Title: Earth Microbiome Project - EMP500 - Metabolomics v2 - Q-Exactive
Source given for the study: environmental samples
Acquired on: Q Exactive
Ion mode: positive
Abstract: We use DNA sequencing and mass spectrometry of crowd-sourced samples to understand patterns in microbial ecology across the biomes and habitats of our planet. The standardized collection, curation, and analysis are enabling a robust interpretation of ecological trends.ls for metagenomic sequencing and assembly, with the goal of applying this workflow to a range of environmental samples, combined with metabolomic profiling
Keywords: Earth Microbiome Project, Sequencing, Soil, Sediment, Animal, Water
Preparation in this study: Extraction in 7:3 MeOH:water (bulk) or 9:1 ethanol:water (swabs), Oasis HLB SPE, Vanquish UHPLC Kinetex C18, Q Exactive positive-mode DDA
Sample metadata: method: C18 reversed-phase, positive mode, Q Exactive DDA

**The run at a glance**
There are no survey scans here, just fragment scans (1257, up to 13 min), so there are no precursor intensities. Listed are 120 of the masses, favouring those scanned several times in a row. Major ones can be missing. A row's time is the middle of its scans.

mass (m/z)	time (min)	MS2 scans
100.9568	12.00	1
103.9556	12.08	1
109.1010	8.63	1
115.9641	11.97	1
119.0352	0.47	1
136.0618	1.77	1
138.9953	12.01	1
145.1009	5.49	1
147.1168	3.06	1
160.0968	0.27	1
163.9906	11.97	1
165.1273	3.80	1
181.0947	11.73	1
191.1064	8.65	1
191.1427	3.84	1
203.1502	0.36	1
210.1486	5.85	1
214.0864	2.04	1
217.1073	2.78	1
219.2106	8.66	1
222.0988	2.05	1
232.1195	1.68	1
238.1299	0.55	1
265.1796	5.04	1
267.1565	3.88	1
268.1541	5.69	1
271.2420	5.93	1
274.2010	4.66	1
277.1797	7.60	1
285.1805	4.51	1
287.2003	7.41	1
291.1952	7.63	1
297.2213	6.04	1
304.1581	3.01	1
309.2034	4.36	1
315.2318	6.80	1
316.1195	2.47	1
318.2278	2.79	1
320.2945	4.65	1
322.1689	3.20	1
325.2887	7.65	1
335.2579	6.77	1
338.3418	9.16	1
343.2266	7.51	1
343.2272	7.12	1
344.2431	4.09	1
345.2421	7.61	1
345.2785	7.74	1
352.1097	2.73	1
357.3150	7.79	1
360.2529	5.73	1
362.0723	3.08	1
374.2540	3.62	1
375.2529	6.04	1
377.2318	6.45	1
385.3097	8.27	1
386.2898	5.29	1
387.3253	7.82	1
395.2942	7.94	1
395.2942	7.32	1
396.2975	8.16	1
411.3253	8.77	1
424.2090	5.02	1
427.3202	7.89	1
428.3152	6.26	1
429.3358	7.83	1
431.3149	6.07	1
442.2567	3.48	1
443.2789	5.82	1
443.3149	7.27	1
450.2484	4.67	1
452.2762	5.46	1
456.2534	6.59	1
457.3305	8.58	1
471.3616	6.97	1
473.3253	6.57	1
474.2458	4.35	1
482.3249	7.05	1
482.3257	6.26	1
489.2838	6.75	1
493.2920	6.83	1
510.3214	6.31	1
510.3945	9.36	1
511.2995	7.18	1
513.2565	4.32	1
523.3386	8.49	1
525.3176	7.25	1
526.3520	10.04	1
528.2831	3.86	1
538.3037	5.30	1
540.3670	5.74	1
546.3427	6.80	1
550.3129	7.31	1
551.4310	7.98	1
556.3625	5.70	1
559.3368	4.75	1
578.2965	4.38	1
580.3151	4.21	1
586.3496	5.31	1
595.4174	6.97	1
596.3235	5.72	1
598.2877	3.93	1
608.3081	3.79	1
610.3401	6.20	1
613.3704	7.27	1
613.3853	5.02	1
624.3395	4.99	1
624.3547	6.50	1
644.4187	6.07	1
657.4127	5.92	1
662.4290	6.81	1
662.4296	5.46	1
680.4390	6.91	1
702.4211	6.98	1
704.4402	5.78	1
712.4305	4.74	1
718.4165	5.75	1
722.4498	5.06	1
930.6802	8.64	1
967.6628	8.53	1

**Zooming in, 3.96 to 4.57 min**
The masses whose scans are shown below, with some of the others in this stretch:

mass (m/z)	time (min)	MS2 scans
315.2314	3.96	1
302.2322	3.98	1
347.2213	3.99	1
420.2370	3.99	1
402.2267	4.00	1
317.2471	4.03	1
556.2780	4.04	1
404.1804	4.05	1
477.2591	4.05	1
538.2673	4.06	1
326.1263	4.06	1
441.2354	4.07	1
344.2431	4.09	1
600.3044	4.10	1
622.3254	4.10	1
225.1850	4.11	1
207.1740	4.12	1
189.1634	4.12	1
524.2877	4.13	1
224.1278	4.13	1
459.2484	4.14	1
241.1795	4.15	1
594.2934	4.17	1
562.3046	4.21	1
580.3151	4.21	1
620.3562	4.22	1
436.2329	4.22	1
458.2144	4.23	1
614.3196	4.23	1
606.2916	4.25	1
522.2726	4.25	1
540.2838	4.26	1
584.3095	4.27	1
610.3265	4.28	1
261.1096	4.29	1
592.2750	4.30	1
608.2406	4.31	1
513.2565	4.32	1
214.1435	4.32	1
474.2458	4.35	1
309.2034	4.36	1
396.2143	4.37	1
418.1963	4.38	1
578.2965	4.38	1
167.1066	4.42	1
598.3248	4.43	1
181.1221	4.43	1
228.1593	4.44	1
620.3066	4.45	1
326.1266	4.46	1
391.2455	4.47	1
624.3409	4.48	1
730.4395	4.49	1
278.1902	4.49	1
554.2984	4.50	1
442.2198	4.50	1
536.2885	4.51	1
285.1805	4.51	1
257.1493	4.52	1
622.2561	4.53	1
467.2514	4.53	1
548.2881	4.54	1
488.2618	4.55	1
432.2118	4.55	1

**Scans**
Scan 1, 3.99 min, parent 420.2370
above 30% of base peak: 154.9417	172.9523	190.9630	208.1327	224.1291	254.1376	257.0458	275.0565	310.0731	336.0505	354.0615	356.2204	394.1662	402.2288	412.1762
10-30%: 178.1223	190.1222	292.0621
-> Ion formula probably C23H34NO6+. Another ion of the same compound would help confirm this. Some main peaks are unassigned, so the spectrum may be mixed.

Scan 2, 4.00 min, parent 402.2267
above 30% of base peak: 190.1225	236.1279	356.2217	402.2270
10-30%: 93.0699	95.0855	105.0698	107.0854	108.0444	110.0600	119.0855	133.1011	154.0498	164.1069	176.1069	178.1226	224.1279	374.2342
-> Ion formula C23H32NO5+; adduct and structure open. Estimated probability 0.99.
Fragment ions:
  402.2270: precursor
  356.2217: C22H30NO3+ (CH2O2 lost)
  236.1279: C13H18NO3+
  224.1279: C12H18NO3+
  190.1225: C12H16NO+
  178.1226: C11H16NO+
  176.1069: C11H14NO+
  164.1069: C10H14NO+
  154.0498: C7H8NO3+
  119.0855: C9H11+
  110.0600: C6H8NO+
  108.0444: C6H6NO+
  107.0854: C8H11+
  105.0698: C8H9+
  95.0855: C7H11+
  93.0699: C7H9+

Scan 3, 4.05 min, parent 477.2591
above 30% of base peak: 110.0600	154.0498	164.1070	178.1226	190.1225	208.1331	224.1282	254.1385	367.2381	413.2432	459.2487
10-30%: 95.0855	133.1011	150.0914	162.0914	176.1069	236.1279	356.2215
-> Likely formula C25H36N2O7 ([M+H]+, ion C25H37N2O7+). Estimated probability 0.85.
Fragment ions:
  459.2487: C25H35N2O6+ (H2O lost)
  413.2432: C24H33N2O4+ (CH2O2 + H2O lost)
  367.2381: C23H31N2O2+
  356.2215: C22H30NO3+
  254.1385: C13H20NO4+
  236.1279: C13H18NO3+
  224.1282: C12H18NO3+
  208.1331: C12H18NO2+
  190.1225: C12H16NO+
  178.1226: C11H16NO+
  176.1069: C11H14NO+
  164.1070: C10H14NO+
  162.0914: C10H12NO+
  154.0498: C7H8NO3+
  150.0914: C9H12NO+
  110.0600: C6H8NO+
  95.0855: C7H11+

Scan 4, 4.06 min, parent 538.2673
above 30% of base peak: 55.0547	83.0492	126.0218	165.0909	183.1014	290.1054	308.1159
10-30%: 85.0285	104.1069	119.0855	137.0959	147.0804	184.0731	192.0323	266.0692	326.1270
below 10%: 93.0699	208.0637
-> By mass alone: 137.0959 C9H13O+, 119.0855 C9H11+, 104.1069 C5H14NO+, 93.0699 C7H9+, 85.0285 C4H5O2+, 83.0492 C5H7O+, 55.0547 C4H7+. Candidate ion formulas, none certain: C24H44NO10S+ 0.39. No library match.

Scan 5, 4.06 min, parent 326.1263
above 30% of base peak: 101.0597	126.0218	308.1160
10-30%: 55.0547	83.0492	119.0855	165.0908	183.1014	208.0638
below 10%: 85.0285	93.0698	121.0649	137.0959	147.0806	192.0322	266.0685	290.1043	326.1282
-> Ion formula C12H24NO7S+; adduct and structure open. Estimated probability 0.93.
Fragment ions:
  326.1282: precursor
  308.1160: C12H22NO6S+ (H2O lost)
  290.1043: C12H20NO5S+ (2 H2O lost)
  266.0685: C9H16NO6S+ (C3H8O lost)
  208.0638: C7H14NO4S+
  192.0322: C6H10NO4S+
  183.1014: C10H15O3+
  165.0908: C10H13O2+
  147.0806: C10H11O+
  137.0959: C9H13O+
  126.0218: C2H8NO3S+
  121.0649: C8H9O+
  119.0855: C9H11+
  101.0597: C5H9O2+
  93.0698: C7H9+
  85.0285: C4H5O2+
  83.0492: C5H7O+
  55.0547: C4H7+

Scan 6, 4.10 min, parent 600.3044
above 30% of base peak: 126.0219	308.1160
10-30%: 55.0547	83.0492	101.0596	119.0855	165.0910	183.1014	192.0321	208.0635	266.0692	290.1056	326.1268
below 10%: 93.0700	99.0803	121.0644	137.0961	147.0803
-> Candidate ion formulas, none certain: C26H50NO12S+ 0.79. Under C26H50NO12S+: assigned ions: 326.1268 C12H24NO7S+, 308.1160 C12H22NO6S+, 290.1056 C12H20NO5S+, 266.0692 C9H16NO6S+, 208.0635 C7H14NO4S+, 192.0321 C6H10NO4S+, 183.1014 C10H15O3+, 165.0910 C10H13O2+, 147.0803 C10H11O+, 137.0961 C9H13O+, 126.0219 C2H8NO3S+, 121.0644 C8H9O+, 119.0855 C9H11+, 101.0596 C5H9O2+, 99.0803 C6H11O+, 93.0700 C7H9+, 83.0492 C5H7O+, 55.0547 C4H7+. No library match.

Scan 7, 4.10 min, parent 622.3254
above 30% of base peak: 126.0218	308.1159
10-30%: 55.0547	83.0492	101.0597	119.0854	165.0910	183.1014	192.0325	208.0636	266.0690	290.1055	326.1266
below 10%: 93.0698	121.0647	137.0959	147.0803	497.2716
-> By mass alone: 137.0959 C9H13O+, 121.0647 C8H9O+, 119.0854 C9H11+, 101.0597 C5H9O2+, 93.0698 C7H9+, 83.0492 C5H7O+, 55.0547 C4H7+. Formula: undetermined. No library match.

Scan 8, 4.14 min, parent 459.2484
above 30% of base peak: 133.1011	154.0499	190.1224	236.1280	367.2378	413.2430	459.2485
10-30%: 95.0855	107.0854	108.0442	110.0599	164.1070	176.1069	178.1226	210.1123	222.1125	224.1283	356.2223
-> Likely formula C25H34N2O6 ([M+H]+, ion C25H35N2O6+). Estimated probability 0.82.
Fragment ions:
  459.2485: precursor
  413.2430: C24H33N2O4+ (CH2O2 lost)
  367.2378: C23H31N2O2+ (C2H4O4 lost)
  356.2223: C22H30NO3+
  236.1280: C13H18NO3+
  224.1283: C12H18NO3+
  222.1125: C12H16NO3+
  210.1123: C11H16NO3+
  190.1224: C12H16NO+
  178.1226: C11H16NO+
  176.1069: C11H14NO+
  164.1070: C10H14NO+
  154.0499: C7H8NO3+
  110.0599: C6H8NO+
  108.0442: C6H6NO+
  107.0854: C8H11+
  95.0855: C7H11+

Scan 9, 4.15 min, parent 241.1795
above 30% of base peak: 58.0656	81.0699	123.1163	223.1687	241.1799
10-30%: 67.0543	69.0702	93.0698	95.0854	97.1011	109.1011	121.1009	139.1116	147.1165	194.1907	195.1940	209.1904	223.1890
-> Ion formula C14H25O3+; adduct and structure open. Estimated probability 0.97.
Fragment ions:
  241.1799: precursor
  223.1687: C14H23O2+ (H2O lost)
  147.1165: C11H15+
  139.1116: C9H15O+
  109.1011: C8H13+
  97.1011: C7H13+
  95.0854: C7H11+
  93.0698: C7H9+
  81.0699: C6H9+
  69.0702: C5H9+
  67.0543: C5H7+

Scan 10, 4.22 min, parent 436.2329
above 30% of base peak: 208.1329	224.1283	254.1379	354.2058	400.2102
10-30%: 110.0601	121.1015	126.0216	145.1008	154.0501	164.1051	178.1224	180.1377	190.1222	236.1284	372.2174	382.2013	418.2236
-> Ion formula C23H34NO7+; adduct and structure open. Estimated probability 0.98.
Fragment ions:
  418.2236: C23H32NO6+ (H2O lost)
  400.2102: C23H30NO5+ (2 H2O lost)
  382.2013: C23H28NO4+ (3 H2O lost)
  372.2174: C22H30NO4+ (CH2O2 + H2O lost)
  354.2058: C22H28NO3+
  254.1379: C13H20NO4+
  236.1284: C13H18NO3+
  224.1283: C12H18NO3+
  208.1329: C12H18NO2+
  190.1222: C12H16NO+
  180.1377: C11H18NO+
  178.1224: C11H16NO+
  154.0501: C7H8NO3+
  145.1008: C11H13+
  110.0601: C6H8NO+

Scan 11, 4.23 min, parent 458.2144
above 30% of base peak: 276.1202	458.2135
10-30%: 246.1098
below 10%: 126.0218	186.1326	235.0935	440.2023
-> Ion formula C23H33NNaO7+; adduct and structure open. Another ion of the same compound would help confirm this. Estimated probability 0.96.
Fragment ions:
  458.2135: precursor
  440.2023: C23H31NNaO6+ (H2O lost)
  276.1202: C13H19NNaO4+
  246.1098: C12H17NNaO3+
  235.0935: C11H16NaO4+

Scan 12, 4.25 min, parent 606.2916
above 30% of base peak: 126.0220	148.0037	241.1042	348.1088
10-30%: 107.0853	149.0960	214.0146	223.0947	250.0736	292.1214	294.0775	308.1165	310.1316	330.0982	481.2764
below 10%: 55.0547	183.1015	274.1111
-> By mass alone: 149.0960 C10H13O+, 107.0853 C8H11+, 55.0547 C4H7+. Formula: undetermined. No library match.

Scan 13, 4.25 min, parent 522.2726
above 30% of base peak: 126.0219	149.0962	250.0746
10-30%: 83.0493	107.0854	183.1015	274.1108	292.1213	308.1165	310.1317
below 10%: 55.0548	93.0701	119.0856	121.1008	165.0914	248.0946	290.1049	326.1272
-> Ion formula probably C24H44NO9S+. Estimated probability 0.77.
Fragment ions:
  326.1272: C12H24NO7S+
  310.1317: C12H24NO6S+
  308.1165: C12H22NO6S+
  292.1213: C12H22NO5S+
  290.1049: C12H20NO5S+
  274.1108: C12H20NO4S+
  250.0746: C9H16NO5S+
  248.0946: C10H18NO4S+
  183.1015: C10H15O3+
  165.0914: C10H13O2+
  149.0962: C10H13O+
  126.0219: C2H8NO3S+
  119.0856: C9H11+
  107.0854: C8H11+
  93.0701: C7H9+
  83.0493: C5H7O+
  55.0548: C4H7+

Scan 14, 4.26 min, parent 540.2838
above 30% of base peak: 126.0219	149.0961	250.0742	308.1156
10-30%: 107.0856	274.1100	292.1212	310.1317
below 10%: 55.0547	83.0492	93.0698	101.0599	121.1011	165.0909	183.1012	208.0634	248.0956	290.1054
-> Ion formula probably C24H46NO10S+. Estimated probability 0.58.
Fragment ions:
  310.1317: C12H24NO6S+
  308.1156: C12H22NO6S+
  292.1212: C12H22NO5S+
  290.1054: C12H20NO5S+
  274.1100: C12H20NO4S+
  250.0742: C9H16NO5S+
  248.0956: C10H18NO4S+
  208.0634: C7H14NO4S+
  183.1012: C10H15O3+
  165.0909: C10H13O2+
  149.0961: C10H13O+
  126.0219: C2H8NO3S+
  107.0856: C8H11+
  101.0599: C5H9O2+
  93.0698: C7H9+
  83.0492: C5H7O+
  55.0547: C4H7+
Ranked candidates for C24H47NO11S [M+H-H2O]+:
  0.21 CC(CCCCCCC(O)CCCCCCC(=O)NCCS(=O)(=O)O)OC1OC(CO)C(O)C(O)C1O
  0.79 something else

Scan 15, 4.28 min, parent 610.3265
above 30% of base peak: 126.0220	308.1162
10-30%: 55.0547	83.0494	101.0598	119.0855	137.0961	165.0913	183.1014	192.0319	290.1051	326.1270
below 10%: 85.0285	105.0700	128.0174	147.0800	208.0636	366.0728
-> By mass alone: 165.0913 C10H13O2+, 137.0961 C9H13O+, 119.0855 C9H11+, 105.0700 C8H9+, 101.0598 C5H9O2+, 85.0285 C4H5O2+, 83.0494 C5H7O+, 55.0547 C4H7+. Candidate ion formulas, none certain: C28H52NO11S+ 0.08. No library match.

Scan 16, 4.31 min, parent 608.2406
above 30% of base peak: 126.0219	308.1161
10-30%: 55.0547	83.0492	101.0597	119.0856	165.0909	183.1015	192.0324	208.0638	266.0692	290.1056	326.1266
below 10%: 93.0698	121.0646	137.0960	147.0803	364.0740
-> By mass alone: 137.0960 C9H13O+, 121.0646 C8H9O+, 119.0856 C9H11+, 101.0597 C5H9O2+, 93.0698 C7H9+, 83.0492 C5H7O+, 55.0547 C4H7+. Formula: undetermined. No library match.

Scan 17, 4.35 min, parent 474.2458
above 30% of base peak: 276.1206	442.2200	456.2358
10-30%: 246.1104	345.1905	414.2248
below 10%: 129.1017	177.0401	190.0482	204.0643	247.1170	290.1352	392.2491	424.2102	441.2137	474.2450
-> Likely formula C24H37NO7 ([M+Na]+, ion C24H37NNaO7+). Estimated probability 0.89.
Fragment ions:
  474.2450: precursor
  456.2358: C24H35NNaO6+ (H2O lost)
  442.2200: C23H33NNaO6+ (CH4O lost)
  414.2248: C22H33NNaO5+ (C2H4O2 lost)
  345.1905: C17H29O7+
  290.1352: C14H21NNaO4+
  276.1206: C13H19NNaO4+
  246.1104: C12H17NNaO3+
  177.0401: C6H9O6+

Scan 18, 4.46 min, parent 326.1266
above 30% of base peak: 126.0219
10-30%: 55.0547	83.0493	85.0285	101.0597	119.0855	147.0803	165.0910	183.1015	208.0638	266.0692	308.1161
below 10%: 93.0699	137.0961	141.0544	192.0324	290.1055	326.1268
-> Ion formula C12H24NO7S+; adduct and structure open. Estimated probability 0.93. Class: Fatty Acyls.
Fragment ions:
  326.1268: precursor
  308.1161: C12H22NO6S+ (H2O lost)
  290.1055: C12H20NO5S+ (2 H2O lost)
  266.0692: C9H16NO6S+ (C3H8O lost)
  208.0638: C7H14NO4S+
  192.0324: C6H10NO4S+
  183.1015: C10H15O3+
  165.0910: C10H13O2+
  147.0803: C10H11O+
  141.0544: C7H9O3+
  137.0961: C9H13O+
  126.0219: C2H8NO3S+
  119.0855: C9H11+
  101.0597: C5H9O2+
  93.0699: C7H9+
  85.0285: C4H5O2+
  83.0493: C5H7O+
  55.0547: C4H7+

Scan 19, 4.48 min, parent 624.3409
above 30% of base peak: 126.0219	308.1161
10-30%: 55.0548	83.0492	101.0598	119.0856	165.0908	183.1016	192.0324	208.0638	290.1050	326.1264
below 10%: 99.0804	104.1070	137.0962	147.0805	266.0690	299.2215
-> By mass alone: 137.0962 C9H13O+, 119.0856 C9H11+, 104.1070 C5H14NO+, 101.0598 C5H9O2+, 99.0804 C6H11O+, 83.0492 C5H7O+, 55.0548 C4H7+. Formula: undetermined. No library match.

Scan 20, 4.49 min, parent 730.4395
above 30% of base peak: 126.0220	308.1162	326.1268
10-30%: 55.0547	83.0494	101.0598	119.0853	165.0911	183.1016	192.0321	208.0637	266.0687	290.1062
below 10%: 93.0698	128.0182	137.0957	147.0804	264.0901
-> By mass alone: 137.0957 C9H13O+, 119.0853 C9H11+, 101.0598 C5H9O2+, 93.0698 C7H9+, 83.0494 C5H7O+, 55.0547 C4H7+. Formula: undetermined. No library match.

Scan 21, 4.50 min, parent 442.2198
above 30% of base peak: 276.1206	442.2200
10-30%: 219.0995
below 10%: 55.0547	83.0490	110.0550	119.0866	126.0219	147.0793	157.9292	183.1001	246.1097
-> Ion formula probably C23H33NNaO6+. Another ion of the same compound would help confirm this. Estimated probability 0.54.
Fragment ions:
  442.2200: precursor
  276.1206: C13H19NNaO4+
  246.1097: C12H17NNaO3+
  219.0995: C11H16NaO3+
  83.0490: C5H7O+
  55.0547: C4H7+

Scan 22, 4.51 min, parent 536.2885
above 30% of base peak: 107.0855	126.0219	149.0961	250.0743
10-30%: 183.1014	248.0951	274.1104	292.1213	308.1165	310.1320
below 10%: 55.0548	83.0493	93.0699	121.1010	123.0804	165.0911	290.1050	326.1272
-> Ion formula probably C25H46NO9S+. Estimated probability 0.78.
Fragment ions:
  326.1272: C12H24NO7S+
  310.1320: C12H24NO6S+
  308.1165: C12H22NO6S+
  292.1213: C12H22NO5S+
  290.1050: C12H20NO5S+
  274.1104: C12H20NO4S+
  250.0743: C9H16NO5S+
  248.0951: C10H18NO4S+
  183.1014: C10H15O3+
  165.0911: C10H13O2+
  149.0961: C10H13O+
  126.0219: C2H8NO3S+
  123.0804: C8H11O+
  107.0855: C8H11+
  93.0699: C7H9+
  83.0493: C5H7O+
  55.0548: C4H7+

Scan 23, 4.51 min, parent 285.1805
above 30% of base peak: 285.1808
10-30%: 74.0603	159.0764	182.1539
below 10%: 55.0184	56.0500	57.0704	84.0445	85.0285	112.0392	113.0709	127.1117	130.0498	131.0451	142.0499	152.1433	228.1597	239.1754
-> Ion formula C14H25N2O4+; adduct and structure open. Estimated probability 0.99.
Fragment ions:
  285.1808: precursor
  239.1754: C13H23N2O2+ (CH2O2 lost)
  228.1597: C12H22NO3+ (C2H3NO lost)
  182.1539: C11H20NO+
  159.0764: C6H11N2O3+
  152.1433: C10H18N+
  142.0499: C6H8NO3+
  131.0451: C4H7N2O3+
  130.0498: C5H8NO3+
  127.1117: C8H15O+
  113.0709: C5H9N2O+
  112.0392: C5H6NO2+
  85.0285: C4H5O2+
  84.0445: C4H6NO+
  74.0603: C3H8NO+
  57.0704: C4H9+
  56.0500: C3H6N+
  55.0184: C3H3O+

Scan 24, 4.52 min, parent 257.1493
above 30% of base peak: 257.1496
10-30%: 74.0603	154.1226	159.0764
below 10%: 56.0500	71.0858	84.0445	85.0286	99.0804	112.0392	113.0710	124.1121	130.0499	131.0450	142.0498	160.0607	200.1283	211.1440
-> Ion formula C12H21N2O4+; adduct and structure open. Estimated probability 0.99. Class: Carboxylic acids and derivatives.
Fragment ions:
  257.1496: precursor
  211.1440: C11H19N2O2+ (CH2O2 lost)
  200.1283: C10H18NO3+ (C2H3NO lost)
  160.0607: C6H10NO4+ (C6H11N lost)
  159.0764: C6H11N2O3+ (C6H10O lost)
  154.1226: C9H16NO+
  142.0498: C6H8NO3+
  131.0450: C4H7N2O3+
  130.0499: C5H8NO3+
  124.1121: C8H14N+
  113.0710: C5H9N2O+
  112.0392: C5H6NO2+
  99.0804: C6H11O+
  85.0286: C4H5O2+
  84.0445: C4H6NO+
  74.0603: C3H8NO+
  71.0858: C5H11+
  56.0500: C3H6N+

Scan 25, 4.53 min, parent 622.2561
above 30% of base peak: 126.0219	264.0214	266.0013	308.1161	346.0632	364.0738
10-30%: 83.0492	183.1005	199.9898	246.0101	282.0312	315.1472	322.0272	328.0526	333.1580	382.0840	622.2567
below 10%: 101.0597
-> By mass alone: 101.0597 C5H9O2+, 83.0492 C5H7O+. Formula: undetermined. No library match.

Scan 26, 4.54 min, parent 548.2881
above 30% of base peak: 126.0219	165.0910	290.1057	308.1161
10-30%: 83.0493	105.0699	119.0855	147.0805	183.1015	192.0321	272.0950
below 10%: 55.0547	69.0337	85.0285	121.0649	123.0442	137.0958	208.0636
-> Candidate ion formulas, none certain: C26H46NO9S+ 0.87. Top candidate: [M+H]+ of C26H45NO9S. Under C26H46NO9S+: assigned product ions: 308.1161 C12H22NO6S+, 290.1057 C12H20NO5S+, 272.0950 C12H18NO4S+, 208.0636 C7H14NO4S+, 192.0321 C6H10NO4S+, 183.1015 C10H15O3+, 165.0910 C10H13O2+, 147.0805 C10H11O+, 137.0958 C9H13O+, 126.0219 C2H8NO3S+, 123.0442 C7H7O2+, 121.0649 C8H9O+, 119.0855 C9H11+, 105.0699 C8H9+, 85.0285 C4H5O2+, 83.0493 C5H7O+, 69.0337 C4H5O+, 55.0547 C4H7+. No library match.

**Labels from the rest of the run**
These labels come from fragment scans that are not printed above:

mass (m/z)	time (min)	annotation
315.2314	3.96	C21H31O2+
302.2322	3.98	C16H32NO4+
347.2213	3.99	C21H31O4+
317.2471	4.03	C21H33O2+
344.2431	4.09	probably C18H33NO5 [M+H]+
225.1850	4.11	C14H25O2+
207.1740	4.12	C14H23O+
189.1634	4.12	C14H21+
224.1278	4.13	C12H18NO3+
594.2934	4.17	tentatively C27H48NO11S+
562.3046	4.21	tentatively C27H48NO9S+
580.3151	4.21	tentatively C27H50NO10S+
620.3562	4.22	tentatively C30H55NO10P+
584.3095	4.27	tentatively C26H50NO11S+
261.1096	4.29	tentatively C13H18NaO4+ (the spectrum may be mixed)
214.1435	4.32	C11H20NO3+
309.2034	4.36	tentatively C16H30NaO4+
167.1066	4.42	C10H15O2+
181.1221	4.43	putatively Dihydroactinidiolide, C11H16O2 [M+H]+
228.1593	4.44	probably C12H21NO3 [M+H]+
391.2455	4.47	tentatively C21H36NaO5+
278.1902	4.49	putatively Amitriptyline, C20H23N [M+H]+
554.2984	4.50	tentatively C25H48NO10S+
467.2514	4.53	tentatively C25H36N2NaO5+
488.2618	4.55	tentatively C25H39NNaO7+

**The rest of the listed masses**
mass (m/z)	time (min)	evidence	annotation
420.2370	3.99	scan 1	tentatively C23H34NO6+ (the spectrum may be mixed)
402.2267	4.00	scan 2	C23H32NO5+
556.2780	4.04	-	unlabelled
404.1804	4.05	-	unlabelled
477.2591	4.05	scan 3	probably C25H36N2O7 [M+H]+
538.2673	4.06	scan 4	unlabelled
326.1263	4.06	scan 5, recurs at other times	C12H24NO7S+ (perhaps background, or a peak's tail)
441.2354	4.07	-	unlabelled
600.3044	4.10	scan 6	unlabelled
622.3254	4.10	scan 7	unlabelled
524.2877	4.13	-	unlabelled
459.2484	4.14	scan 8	probably C25H34N2O6 [M+H]+
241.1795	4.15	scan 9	C14H25O3+
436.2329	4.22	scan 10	C23H34NO7+
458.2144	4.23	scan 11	probably C23H33NNaO7+
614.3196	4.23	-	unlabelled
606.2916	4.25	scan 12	unlabelled
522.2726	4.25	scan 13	tentatively C24H44NO9S+
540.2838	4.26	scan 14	tentatively C24H46NO10S+
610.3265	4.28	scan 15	unlabelled
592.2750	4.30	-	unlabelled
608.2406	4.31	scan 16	unlabelled
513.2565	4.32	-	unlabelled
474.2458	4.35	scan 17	probably C24H37NO7 [M+Na]+
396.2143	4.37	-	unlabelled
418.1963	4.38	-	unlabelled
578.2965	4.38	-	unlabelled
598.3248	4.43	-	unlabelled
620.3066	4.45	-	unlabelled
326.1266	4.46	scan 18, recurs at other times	C12H24NO7S+ (perhaps background, or a peak's tail)
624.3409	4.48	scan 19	unlabelled
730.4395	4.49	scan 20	unlabelled
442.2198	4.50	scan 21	tentatively C23H33NNaO6+
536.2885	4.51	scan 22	tentatively C25H46NO9S+
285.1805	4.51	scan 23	C14H25N2O4+
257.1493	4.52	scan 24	C12H21N2O4+
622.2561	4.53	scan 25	unlabelled
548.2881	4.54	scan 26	unlabelled
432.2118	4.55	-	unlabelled